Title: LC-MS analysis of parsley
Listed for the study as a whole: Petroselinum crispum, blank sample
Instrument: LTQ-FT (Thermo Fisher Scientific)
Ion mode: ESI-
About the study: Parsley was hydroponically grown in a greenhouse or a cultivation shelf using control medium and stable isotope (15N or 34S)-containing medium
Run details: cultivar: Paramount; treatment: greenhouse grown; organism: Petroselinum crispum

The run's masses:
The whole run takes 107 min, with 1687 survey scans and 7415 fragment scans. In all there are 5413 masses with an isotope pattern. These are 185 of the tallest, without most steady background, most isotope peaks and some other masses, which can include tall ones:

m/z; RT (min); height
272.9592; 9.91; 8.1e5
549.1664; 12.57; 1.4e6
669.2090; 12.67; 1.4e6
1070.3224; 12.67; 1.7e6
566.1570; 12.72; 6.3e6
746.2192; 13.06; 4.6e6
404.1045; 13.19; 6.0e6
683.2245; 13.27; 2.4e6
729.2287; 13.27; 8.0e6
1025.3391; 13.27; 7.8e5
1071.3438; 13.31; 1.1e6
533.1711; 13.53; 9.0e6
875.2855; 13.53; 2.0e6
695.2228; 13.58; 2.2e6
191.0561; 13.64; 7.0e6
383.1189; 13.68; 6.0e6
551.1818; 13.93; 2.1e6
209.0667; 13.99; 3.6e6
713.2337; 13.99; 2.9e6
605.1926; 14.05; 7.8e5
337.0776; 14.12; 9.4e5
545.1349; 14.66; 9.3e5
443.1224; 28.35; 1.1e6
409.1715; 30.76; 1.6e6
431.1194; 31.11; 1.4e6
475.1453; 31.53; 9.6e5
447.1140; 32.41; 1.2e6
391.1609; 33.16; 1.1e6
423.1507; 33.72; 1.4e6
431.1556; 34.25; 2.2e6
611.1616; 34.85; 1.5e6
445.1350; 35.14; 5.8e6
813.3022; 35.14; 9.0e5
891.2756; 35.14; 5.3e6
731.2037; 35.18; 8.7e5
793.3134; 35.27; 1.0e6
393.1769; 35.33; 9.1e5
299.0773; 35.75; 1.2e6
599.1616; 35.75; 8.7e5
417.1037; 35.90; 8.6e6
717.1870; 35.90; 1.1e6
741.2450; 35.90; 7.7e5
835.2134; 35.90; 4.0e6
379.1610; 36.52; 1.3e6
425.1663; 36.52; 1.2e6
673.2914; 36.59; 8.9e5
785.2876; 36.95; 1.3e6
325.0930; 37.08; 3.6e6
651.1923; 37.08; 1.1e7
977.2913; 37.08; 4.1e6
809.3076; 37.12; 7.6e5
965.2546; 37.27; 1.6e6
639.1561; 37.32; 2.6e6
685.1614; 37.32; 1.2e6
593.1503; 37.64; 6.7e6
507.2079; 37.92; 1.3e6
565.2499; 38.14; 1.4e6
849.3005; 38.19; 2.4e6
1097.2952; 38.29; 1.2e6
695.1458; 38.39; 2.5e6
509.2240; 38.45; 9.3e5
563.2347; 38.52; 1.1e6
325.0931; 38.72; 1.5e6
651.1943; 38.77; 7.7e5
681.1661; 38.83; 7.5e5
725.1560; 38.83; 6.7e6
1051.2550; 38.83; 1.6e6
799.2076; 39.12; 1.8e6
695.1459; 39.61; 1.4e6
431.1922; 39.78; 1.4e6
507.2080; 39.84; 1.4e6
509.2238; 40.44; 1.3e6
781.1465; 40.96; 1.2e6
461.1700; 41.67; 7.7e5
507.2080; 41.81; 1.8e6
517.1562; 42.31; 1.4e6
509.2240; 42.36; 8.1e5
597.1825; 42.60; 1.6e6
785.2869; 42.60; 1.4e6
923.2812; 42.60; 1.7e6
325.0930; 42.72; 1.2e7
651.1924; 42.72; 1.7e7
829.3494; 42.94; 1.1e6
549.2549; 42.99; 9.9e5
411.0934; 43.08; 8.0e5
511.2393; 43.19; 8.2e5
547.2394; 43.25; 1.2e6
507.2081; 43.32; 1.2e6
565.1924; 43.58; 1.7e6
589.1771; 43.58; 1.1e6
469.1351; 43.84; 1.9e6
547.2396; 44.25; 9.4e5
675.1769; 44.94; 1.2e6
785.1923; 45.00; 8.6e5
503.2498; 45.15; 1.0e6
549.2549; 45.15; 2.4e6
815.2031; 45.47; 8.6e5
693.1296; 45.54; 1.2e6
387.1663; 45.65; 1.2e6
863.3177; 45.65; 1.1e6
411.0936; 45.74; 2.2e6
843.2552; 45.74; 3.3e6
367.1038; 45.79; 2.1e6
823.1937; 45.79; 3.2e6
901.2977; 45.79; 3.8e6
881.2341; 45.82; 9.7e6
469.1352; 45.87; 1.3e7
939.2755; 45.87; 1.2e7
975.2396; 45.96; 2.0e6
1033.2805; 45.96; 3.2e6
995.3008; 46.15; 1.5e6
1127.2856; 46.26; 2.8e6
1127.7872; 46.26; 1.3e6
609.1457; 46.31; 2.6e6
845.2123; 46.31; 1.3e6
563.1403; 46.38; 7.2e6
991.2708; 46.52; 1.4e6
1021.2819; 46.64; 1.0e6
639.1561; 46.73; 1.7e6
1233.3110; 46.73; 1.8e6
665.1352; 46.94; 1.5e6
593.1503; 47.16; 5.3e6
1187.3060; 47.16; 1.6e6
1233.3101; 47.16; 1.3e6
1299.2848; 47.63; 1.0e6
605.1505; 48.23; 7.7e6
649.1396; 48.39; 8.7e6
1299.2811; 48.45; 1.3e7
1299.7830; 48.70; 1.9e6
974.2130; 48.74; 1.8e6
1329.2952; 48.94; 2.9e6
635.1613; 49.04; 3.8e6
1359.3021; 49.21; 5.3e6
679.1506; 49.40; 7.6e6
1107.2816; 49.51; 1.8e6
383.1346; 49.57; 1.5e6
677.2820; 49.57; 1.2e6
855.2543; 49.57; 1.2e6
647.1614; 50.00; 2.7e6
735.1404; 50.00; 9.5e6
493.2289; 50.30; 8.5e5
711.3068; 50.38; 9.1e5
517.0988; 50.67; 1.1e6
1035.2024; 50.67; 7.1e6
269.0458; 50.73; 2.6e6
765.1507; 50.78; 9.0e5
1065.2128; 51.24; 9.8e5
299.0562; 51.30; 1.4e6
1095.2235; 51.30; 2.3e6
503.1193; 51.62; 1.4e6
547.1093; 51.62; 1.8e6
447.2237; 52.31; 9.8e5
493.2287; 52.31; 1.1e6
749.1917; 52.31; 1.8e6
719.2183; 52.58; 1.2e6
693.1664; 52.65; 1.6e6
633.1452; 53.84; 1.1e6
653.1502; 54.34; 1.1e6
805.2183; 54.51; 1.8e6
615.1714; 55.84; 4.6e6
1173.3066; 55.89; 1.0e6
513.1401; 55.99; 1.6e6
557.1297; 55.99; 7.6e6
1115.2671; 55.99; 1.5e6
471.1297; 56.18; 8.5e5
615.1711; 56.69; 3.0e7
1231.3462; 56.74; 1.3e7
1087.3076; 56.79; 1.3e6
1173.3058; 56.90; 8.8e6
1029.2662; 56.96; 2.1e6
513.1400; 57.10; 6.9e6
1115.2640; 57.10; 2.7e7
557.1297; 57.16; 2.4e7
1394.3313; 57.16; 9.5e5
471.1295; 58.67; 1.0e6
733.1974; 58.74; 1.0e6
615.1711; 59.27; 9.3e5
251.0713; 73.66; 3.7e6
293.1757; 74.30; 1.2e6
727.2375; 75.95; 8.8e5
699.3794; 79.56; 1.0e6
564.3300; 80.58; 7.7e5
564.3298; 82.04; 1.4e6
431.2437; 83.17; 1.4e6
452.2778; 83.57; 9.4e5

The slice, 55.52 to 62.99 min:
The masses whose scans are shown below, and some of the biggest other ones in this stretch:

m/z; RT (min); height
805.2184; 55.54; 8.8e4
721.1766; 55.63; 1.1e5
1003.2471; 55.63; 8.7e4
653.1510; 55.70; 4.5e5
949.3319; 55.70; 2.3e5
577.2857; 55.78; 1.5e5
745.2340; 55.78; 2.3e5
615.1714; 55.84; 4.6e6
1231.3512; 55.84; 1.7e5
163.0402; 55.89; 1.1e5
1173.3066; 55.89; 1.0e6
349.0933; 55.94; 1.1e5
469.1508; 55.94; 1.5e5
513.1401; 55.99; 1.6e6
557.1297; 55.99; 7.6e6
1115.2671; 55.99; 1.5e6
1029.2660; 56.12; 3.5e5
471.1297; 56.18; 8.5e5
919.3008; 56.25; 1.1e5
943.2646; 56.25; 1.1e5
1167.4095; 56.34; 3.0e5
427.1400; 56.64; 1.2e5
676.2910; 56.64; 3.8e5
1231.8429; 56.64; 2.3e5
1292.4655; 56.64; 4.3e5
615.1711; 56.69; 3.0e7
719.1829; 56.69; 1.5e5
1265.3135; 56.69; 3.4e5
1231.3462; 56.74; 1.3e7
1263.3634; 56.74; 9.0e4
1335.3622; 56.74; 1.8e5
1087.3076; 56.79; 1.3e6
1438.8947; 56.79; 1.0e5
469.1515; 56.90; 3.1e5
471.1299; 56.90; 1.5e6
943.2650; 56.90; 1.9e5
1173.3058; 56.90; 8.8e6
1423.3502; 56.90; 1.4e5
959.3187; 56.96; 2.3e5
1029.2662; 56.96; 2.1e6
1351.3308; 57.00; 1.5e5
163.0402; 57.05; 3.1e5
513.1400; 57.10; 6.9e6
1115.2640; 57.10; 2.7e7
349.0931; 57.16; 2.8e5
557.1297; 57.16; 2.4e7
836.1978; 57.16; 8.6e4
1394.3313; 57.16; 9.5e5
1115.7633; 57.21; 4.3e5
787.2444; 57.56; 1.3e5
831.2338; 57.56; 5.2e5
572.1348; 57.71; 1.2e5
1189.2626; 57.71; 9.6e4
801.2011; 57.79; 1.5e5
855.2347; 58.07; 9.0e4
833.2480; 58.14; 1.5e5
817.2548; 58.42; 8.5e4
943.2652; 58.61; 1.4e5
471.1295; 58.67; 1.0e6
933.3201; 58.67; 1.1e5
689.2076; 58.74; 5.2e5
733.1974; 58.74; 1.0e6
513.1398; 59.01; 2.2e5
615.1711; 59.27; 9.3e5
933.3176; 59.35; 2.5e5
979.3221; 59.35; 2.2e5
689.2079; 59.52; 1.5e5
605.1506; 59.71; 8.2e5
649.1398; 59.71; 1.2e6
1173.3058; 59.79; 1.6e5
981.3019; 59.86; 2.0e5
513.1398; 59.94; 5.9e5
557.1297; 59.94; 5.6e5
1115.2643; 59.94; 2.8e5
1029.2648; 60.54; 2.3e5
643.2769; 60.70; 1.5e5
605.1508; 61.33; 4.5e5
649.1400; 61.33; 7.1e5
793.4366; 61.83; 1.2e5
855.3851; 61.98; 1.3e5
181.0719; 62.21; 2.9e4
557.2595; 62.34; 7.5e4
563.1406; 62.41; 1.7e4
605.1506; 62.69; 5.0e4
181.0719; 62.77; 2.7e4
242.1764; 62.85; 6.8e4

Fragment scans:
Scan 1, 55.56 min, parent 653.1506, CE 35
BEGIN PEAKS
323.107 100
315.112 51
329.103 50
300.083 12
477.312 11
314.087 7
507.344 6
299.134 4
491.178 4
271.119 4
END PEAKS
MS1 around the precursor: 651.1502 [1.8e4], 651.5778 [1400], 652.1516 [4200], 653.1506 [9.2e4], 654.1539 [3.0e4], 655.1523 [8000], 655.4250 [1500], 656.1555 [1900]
Tentatively Tiliroside, O=C(C=Cc1ccc(O)cc1)OCC1OC(Oc2c(-c3ccc(O)cc3)oc3cc(O)cc(O)c3c2=O)C(O)C(O)C1O or a related isomer (C30H26O13, [M+CH3COO]-). (p = 0.61).
Peak formulas, by exact mass:
- m/z 329.103 C18H17O6-
- m/z 323.107 C23H15O2-
Structure candidates for C30H26O13 [M+CH3COO]-, most likely first:
- Tiliroside, O=C(C=Cc1ccc(O)cc1)OCC1OC(Oc2c(-c3ccc(O)cc3)oc3cc(O)cc(O)c3c2=O)C(O)C(O)C1O: 0.11
- other: 0.89

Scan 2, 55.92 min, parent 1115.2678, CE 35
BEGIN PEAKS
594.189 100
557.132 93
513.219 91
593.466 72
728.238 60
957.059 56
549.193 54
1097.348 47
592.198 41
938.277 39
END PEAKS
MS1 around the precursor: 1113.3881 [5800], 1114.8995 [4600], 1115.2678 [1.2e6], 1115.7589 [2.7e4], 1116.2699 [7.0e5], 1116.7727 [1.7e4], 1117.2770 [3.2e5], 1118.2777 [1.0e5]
Tentative composition C54H51O26-. This scan alone may not settle the call. Some main peaks are unassigned, so the spectrum may be mixed.

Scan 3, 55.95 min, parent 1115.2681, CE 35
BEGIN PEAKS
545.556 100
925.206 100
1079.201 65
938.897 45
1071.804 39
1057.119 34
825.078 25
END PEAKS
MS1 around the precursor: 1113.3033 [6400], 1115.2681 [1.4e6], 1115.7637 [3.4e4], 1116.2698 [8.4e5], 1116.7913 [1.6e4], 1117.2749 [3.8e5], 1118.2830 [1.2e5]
Tentative composition C54H51O26-. This scan alone may not settle the call. Some main peaks are unassigned, so the spectrum may be mixed.

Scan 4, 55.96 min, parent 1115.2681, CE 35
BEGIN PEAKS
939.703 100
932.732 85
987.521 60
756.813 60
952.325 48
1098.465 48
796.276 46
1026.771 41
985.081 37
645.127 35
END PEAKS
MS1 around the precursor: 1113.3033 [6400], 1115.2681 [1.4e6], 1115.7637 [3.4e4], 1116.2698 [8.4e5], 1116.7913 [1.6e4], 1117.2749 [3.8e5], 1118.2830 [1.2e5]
Tentative composition C54H51O26-. This scan alone may not settle the call. Some main peaks are unassigned, so the spectrum may be mixed.

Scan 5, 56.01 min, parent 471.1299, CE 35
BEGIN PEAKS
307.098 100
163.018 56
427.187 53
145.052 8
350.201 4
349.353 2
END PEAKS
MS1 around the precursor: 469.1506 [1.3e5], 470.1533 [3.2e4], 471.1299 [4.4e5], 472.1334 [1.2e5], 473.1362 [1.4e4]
Composition C24H23O10-; not identified further. This scan alone may not settle the call.

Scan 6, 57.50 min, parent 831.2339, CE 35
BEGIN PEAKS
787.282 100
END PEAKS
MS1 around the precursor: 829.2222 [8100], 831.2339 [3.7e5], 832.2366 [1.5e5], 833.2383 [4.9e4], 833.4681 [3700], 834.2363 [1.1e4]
Tentative composition C39H43O20-. This scan alone may not settle the call. Some main peaks are unassigned, so the spectrum may be mixed.

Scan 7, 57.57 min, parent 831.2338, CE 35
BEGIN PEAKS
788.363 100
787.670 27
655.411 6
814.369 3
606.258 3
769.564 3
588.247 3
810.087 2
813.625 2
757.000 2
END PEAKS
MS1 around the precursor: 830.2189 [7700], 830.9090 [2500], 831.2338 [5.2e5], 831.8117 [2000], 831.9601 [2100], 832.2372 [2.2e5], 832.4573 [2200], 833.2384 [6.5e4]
Tentative composition C39H43O20-. This scan alone may not settle the call. Some main peaks are unassigned, so the spectrum may be mixed.

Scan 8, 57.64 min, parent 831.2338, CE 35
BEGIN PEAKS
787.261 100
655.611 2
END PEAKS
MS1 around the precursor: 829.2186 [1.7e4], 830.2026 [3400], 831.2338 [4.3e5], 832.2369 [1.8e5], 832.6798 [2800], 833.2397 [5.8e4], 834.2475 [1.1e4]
Tentative composition C39H43O20-. This scan alone may not settle the call. Some main peaks are unassigned, so the spectrum may be mixed.

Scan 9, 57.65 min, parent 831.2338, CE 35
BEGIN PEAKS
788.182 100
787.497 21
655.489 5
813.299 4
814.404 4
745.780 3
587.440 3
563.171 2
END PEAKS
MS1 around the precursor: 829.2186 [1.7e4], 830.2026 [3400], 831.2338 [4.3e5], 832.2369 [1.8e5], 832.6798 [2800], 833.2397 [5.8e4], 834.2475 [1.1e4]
Tentative composition C39H43O20-. This scan alone may not settle the call. (p = 0.71).
Peak formulas, by exact mass:
- m/z 788.182 C36H36O20-•

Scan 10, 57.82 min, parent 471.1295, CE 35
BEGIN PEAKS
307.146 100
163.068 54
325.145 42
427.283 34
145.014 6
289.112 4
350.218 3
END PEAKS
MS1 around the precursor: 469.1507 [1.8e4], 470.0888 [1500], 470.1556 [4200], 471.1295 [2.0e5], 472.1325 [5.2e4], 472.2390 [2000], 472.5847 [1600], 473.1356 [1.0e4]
Tentative formulas, best first: C16H29N2O10P2- 0.74. If right, neutral C16H30N2O10P2, [M-H]-. If C16H29N2O10P2-: fragments: 325.145 C12H27N2O4P2-, 145.014 C5H5O5-. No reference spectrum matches.

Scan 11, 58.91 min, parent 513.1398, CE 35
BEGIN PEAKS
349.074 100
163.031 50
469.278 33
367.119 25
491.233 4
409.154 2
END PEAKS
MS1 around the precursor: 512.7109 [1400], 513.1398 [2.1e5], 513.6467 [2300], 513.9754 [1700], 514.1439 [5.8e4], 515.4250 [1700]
Composition C26H25O11-; not identified further. This scan alone may not settle the call.

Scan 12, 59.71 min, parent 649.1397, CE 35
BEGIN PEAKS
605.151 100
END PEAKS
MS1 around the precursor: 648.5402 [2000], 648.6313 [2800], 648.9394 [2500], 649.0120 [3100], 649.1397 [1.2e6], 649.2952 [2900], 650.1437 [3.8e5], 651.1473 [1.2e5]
Tentative composition C29H29O17-. (p = 0.85).
Peak formulas, by exact mass:
- m/z 605.151 C28H29O15- (loss of CO2)
Structure candidates for C29H30O17 [M-H]-, most likely first:
- Malonylapiin, O=C(O)CC(=O)OCC1OC(Oc2cc(O)c3c(=O)cc(-c4ccc(O)cc4)oc3c2)C(OC2OCC(O)(CO)C2O)C(O)C1O: 0.09
- Vitexin 6''-O-malonyl 2''-O-xyloside, O=C(O)CC(=O)OCC1OC(c2c(O)cc(O)c3c(=O)cc(-c4ccc(O)cc4)oc23)C(OC2OCC(O)C(O)C2O)C(O)C1O: 0.04
- other: 0.87

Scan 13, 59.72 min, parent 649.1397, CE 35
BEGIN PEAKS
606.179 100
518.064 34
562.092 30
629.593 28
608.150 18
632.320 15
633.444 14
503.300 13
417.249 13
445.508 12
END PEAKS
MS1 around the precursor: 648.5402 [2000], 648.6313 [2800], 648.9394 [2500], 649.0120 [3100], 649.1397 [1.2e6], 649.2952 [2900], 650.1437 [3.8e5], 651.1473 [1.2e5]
Tentative composition C29H29O17-. This scan alone may not settle the call. Some main peaks are unassigned, so the spectrum may be mixed.

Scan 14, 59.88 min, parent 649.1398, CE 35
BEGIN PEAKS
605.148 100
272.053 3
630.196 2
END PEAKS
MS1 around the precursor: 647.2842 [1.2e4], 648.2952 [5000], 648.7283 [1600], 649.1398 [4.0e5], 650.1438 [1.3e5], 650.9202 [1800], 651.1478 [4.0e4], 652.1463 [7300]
Tentative composition C29H29O17-. This scan alone may not settle the call.

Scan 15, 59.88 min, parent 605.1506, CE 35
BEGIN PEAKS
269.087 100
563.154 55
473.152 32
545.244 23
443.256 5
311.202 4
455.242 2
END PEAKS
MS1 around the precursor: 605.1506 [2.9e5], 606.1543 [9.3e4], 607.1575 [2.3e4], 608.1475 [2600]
Composition C28H29O15-; not identified further. This scan alone may not settle the call. Some main peaks are unassigned, so the spectrum may be mixed.

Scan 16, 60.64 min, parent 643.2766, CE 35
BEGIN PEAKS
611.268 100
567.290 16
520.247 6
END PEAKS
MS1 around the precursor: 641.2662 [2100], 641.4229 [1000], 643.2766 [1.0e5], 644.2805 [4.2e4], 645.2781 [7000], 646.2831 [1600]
Tentative composition C35H39N4O8-. This scan alone may not settle the call.

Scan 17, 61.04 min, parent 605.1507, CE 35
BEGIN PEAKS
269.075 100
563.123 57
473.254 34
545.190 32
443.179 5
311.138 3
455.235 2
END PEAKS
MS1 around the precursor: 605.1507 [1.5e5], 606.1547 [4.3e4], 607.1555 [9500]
Tentative composition C28H29O15-. This scan alone may not settle the call. Some main peaks are unassigned, so the spectrum may be mixed.

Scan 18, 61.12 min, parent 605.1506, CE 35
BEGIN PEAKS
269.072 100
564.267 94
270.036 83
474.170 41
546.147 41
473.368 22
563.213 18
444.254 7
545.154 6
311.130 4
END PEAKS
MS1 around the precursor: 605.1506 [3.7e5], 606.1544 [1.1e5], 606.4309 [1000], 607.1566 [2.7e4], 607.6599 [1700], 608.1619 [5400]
Composition C28H29O15-; not identified further. This scan alone may not settle the call. Some main peaks are unassigned, so the spectrum may be mixed.

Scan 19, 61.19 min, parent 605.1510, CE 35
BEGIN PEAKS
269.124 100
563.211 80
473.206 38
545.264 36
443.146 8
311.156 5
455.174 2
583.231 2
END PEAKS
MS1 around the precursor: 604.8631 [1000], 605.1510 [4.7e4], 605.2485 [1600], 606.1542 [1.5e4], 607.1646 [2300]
Composition C28H29O15-; not identified further. This scan alone may not settle the call. Some main peaks are unassigned, so the spectrum may be mixed.

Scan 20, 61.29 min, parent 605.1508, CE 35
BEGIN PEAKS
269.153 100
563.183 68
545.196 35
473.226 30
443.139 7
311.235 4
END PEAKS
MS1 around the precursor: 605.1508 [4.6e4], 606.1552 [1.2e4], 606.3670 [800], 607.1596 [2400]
Composition C28H29O15-; not identified further. This scan alone may not settle the call. Some main peaks are unassigned, so the spectrum may be mixed.

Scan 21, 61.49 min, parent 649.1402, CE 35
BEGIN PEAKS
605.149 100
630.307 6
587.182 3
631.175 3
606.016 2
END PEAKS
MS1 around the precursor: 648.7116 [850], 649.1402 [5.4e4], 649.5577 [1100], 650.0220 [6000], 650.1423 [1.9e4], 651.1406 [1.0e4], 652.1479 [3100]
Tentative formulas, best first: C29H29O17- 0.67. If right, neutral C29H30O17, [M-H]-. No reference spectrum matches.

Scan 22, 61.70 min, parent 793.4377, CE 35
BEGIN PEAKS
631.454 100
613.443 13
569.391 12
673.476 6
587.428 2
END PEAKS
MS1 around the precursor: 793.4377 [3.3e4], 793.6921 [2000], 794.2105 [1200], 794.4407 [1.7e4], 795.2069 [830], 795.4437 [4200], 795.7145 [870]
Composition C42H65O14-; not identified further. This scan alone may not settle the call.

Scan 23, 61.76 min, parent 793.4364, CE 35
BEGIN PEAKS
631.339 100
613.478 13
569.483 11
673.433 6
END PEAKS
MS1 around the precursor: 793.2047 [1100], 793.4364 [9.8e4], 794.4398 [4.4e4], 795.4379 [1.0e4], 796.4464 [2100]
Composition C42H65O14-; not identified further. This scan alone may not settle the call.

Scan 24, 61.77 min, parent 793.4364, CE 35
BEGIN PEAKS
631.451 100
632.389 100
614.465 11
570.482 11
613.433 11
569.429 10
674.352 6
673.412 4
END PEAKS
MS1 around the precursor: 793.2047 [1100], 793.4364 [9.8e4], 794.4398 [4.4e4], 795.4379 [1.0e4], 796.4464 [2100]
Composition C42H65O14-; not identified further. This scan alone may not settle the call.

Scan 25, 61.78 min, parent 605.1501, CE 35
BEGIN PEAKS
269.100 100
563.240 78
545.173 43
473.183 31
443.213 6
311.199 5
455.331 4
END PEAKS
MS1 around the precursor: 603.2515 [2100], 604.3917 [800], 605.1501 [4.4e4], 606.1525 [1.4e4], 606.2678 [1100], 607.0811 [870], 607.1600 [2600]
Tentative composition C28H29O15-. This scan alone may not settle the call. Some main peaks are unassigned, so the spectrum may be mixed.

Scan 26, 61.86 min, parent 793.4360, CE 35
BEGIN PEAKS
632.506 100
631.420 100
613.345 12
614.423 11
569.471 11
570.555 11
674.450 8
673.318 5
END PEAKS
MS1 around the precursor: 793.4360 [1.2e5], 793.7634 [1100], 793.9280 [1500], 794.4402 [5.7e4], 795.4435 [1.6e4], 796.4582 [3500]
Composition C42H65O14-; not identified further. (p = 0.97). Class: Prenol lipids. This scan alone may not settle the call.
Peak formulas, by exact mass:
- m/z 631.420 C37H59O8-
- m/z 613.345 C28H53O14-

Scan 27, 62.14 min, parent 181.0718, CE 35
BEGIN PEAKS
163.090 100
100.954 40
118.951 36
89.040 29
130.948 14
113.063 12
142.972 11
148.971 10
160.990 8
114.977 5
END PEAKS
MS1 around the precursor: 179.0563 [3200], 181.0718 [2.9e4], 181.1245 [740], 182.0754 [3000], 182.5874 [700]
Tentative composition C6H13O6-. This scan alone may not settle the call. Some main peaks are unassigned, so the spectrum may be mixed.

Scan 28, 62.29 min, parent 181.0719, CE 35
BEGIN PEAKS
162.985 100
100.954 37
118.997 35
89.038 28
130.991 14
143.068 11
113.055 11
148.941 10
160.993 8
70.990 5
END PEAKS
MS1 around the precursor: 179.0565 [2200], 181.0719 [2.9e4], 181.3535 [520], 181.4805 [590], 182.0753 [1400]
Tentative composition C6H13O6-. Some main peaks are unassigned, so the spectrum may be mixed.

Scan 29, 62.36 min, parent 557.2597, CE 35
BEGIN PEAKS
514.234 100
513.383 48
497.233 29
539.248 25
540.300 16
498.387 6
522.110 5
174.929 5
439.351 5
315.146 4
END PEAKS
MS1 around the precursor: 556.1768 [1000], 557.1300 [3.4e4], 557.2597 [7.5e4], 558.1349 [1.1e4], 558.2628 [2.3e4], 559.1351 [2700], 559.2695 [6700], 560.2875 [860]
Tentative composition C27H41O12-. Some main peaks are unassigned, so the spectrum may be mixed.

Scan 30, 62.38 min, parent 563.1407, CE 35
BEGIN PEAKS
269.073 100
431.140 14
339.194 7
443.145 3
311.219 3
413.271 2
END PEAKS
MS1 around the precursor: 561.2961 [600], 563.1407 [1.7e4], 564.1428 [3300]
Tentative composition C26H27O14-. This scan alone may not settle the call. Some main peaks are unassigned, so the spectrum may be mixed.

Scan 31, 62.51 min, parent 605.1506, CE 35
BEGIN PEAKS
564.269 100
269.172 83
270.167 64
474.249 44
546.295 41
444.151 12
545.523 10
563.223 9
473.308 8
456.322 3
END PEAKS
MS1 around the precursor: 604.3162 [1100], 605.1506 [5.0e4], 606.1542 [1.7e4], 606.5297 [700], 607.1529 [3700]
Tentative composition C28H29O15-. This scan alone may not settle the call. Some main peaks are unassigned, so the spectrum may be mixed.

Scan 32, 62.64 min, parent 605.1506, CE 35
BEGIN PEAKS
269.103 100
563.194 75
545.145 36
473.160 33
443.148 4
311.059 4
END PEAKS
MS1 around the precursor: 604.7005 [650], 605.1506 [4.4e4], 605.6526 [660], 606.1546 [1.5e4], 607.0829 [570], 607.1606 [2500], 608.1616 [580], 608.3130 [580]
Tentative composition C28H29O15-. This scan alone may not settle the call. Some main peaks are unassigned, so the spectrum may be mixed.

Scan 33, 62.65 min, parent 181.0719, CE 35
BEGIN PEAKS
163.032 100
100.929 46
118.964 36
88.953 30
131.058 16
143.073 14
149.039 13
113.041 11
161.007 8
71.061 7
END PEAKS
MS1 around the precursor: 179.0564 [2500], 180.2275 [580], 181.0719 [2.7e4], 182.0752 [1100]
Tentative composition C6H13O6-. This scan alone may not settle the call. Some main peaks are unassigned, so the spectrum may be mixed.

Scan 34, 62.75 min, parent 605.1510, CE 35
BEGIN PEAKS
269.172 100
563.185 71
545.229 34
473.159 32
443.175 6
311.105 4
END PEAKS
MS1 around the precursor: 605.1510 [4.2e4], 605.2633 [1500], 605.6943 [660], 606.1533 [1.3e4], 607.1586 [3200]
Tentative composition C28H29O15-. This scan alone may not settle the call. Some main peaks are unassigned, so the spectrum may be mixed.

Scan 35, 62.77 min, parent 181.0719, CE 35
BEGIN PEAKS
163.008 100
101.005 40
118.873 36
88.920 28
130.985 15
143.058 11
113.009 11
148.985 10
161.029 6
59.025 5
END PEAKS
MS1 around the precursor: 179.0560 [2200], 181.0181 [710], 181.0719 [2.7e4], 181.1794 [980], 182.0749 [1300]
Tentative composition C6H13O6-. Some main peaks are unassigned, so the spectrum may be mixed.

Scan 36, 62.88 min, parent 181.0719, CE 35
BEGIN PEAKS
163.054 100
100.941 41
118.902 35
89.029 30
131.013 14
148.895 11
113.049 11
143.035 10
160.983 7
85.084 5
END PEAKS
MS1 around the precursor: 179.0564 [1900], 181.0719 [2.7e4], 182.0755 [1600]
Likely formula C6H14O6 ([M-H]-, ion C6H13O6-). Some main peaks are unassigned, so the spectrum may be mixed.

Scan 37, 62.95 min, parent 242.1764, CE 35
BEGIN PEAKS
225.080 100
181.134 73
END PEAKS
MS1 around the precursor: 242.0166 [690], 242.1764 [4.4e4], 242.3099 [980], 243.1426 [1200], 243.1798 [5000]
Composition C13H24NO3-; not identified further. This scan alone may not settle the call. Some main peaks are unassigned, so the spectrum may be mixed.

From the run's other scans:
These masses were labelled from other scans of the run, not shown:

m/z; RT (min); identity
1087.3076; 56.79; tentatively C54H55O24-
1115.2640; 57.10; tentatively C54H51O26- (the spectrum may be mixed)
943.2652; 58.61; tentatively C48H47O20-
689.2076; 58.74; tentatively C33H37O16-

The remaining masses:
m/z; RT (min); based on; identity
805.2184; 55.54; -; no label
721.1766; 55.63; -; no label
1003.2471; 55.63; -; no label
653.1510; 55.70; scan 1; tentatively Tiliroside or an isomer, C30H26O13 [M+CH3COO]-
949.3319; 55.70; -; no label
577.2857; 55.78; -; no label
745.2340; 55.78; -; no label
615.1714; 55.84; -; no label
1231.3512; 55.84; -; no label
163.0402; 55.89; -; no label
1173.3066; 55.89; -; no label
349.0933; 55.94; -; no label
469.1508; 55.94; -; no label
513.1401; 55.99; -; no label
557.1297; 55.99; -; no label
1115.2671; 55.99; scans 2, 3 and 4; tentatively C54H51O26- (the spectrum may be mixed)
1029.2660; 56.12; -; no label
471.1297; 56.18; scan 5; probably C24H23O10-
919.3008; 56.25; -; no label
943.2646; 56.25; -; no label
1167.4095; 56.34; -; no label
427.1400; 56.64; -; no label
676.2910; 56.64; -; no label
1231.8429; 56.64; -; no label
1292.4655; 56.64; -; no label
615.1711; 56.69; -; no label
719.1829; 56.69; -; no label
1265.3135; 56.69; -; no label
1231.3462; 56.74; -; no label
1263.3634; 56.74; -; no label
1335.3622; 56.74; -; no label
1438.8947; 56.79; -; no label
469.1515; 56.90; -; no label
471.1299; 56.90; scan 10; no label
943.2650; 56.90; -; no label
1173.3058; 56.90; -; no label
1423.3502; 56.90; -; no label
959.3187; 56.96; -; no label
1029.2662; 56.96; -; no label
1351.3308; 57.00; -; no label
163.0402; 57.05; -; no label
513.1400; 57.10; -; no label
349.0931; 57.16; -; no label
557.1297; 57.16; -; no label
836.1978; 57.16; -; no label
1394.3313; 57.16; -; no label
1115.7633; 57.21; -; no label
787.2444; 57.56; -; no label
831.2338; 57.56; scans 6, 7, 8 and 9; tentatively C39H43O20- (the spectrum may be mixed)
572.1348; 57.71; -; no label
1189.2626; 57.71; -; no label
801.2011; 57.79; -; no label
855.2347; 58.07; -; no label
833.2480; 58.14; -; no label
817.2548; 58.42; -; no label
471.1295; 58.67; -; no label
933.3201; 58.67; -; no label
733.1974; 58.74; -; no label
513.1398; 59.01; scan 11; probably C26H25O11-
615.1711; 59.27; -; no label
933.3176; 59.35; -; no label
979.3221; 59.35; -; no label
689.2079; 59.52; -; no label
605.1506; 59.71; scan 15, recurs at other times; probably C28H29O15- (the spectrum may be mixed) (perhaps background, or a peak's tail)
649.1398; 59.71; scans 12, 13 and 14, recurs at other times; tentatively C29H29O17- (perhaps background, or a peak's tail)
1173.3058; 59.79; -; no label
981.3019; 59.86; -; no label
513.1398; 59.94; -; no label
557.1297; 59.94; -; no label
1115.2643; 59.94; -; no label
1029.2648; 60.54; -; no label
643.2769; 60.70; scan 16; tentatively C35H39N4O8-
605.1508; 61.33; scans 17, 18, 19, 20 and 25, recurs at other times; tentatively C28H29O15- (the spectrum may be mixed) (perhaps background, or a peak's tail)
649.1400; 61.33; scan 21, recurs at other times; no label (perhaps background, or a peak's tail)
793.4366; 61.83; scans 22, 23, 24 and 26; probably C42H65O14-
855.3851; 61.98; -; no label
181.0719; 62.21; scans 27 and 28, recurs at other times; tentatively C6H13O6- (the spectrum may be mixed) (perhaps background, or a peak's tail)
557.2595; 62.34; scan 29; tentatively C27H41O12- (the spectrum may be mixed)
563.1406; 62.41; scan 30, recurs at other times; tentatively C26H27O14- (the spectrum may be mixed) (perhaps background, or a peak's tail)
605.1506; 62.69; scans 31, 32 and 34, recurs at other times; tentatively C28H29O15- (the spectrum may be mixed) (perhaps background, or a peak's tail)
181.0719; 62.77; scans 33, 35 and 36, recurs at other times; probably C6H14O6 [M-H]- (the spectrum may be mixed) (perhaps background, or a peak's tail)
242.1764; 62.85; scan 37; probably C13H24NO3- (the spectrum may be mixed)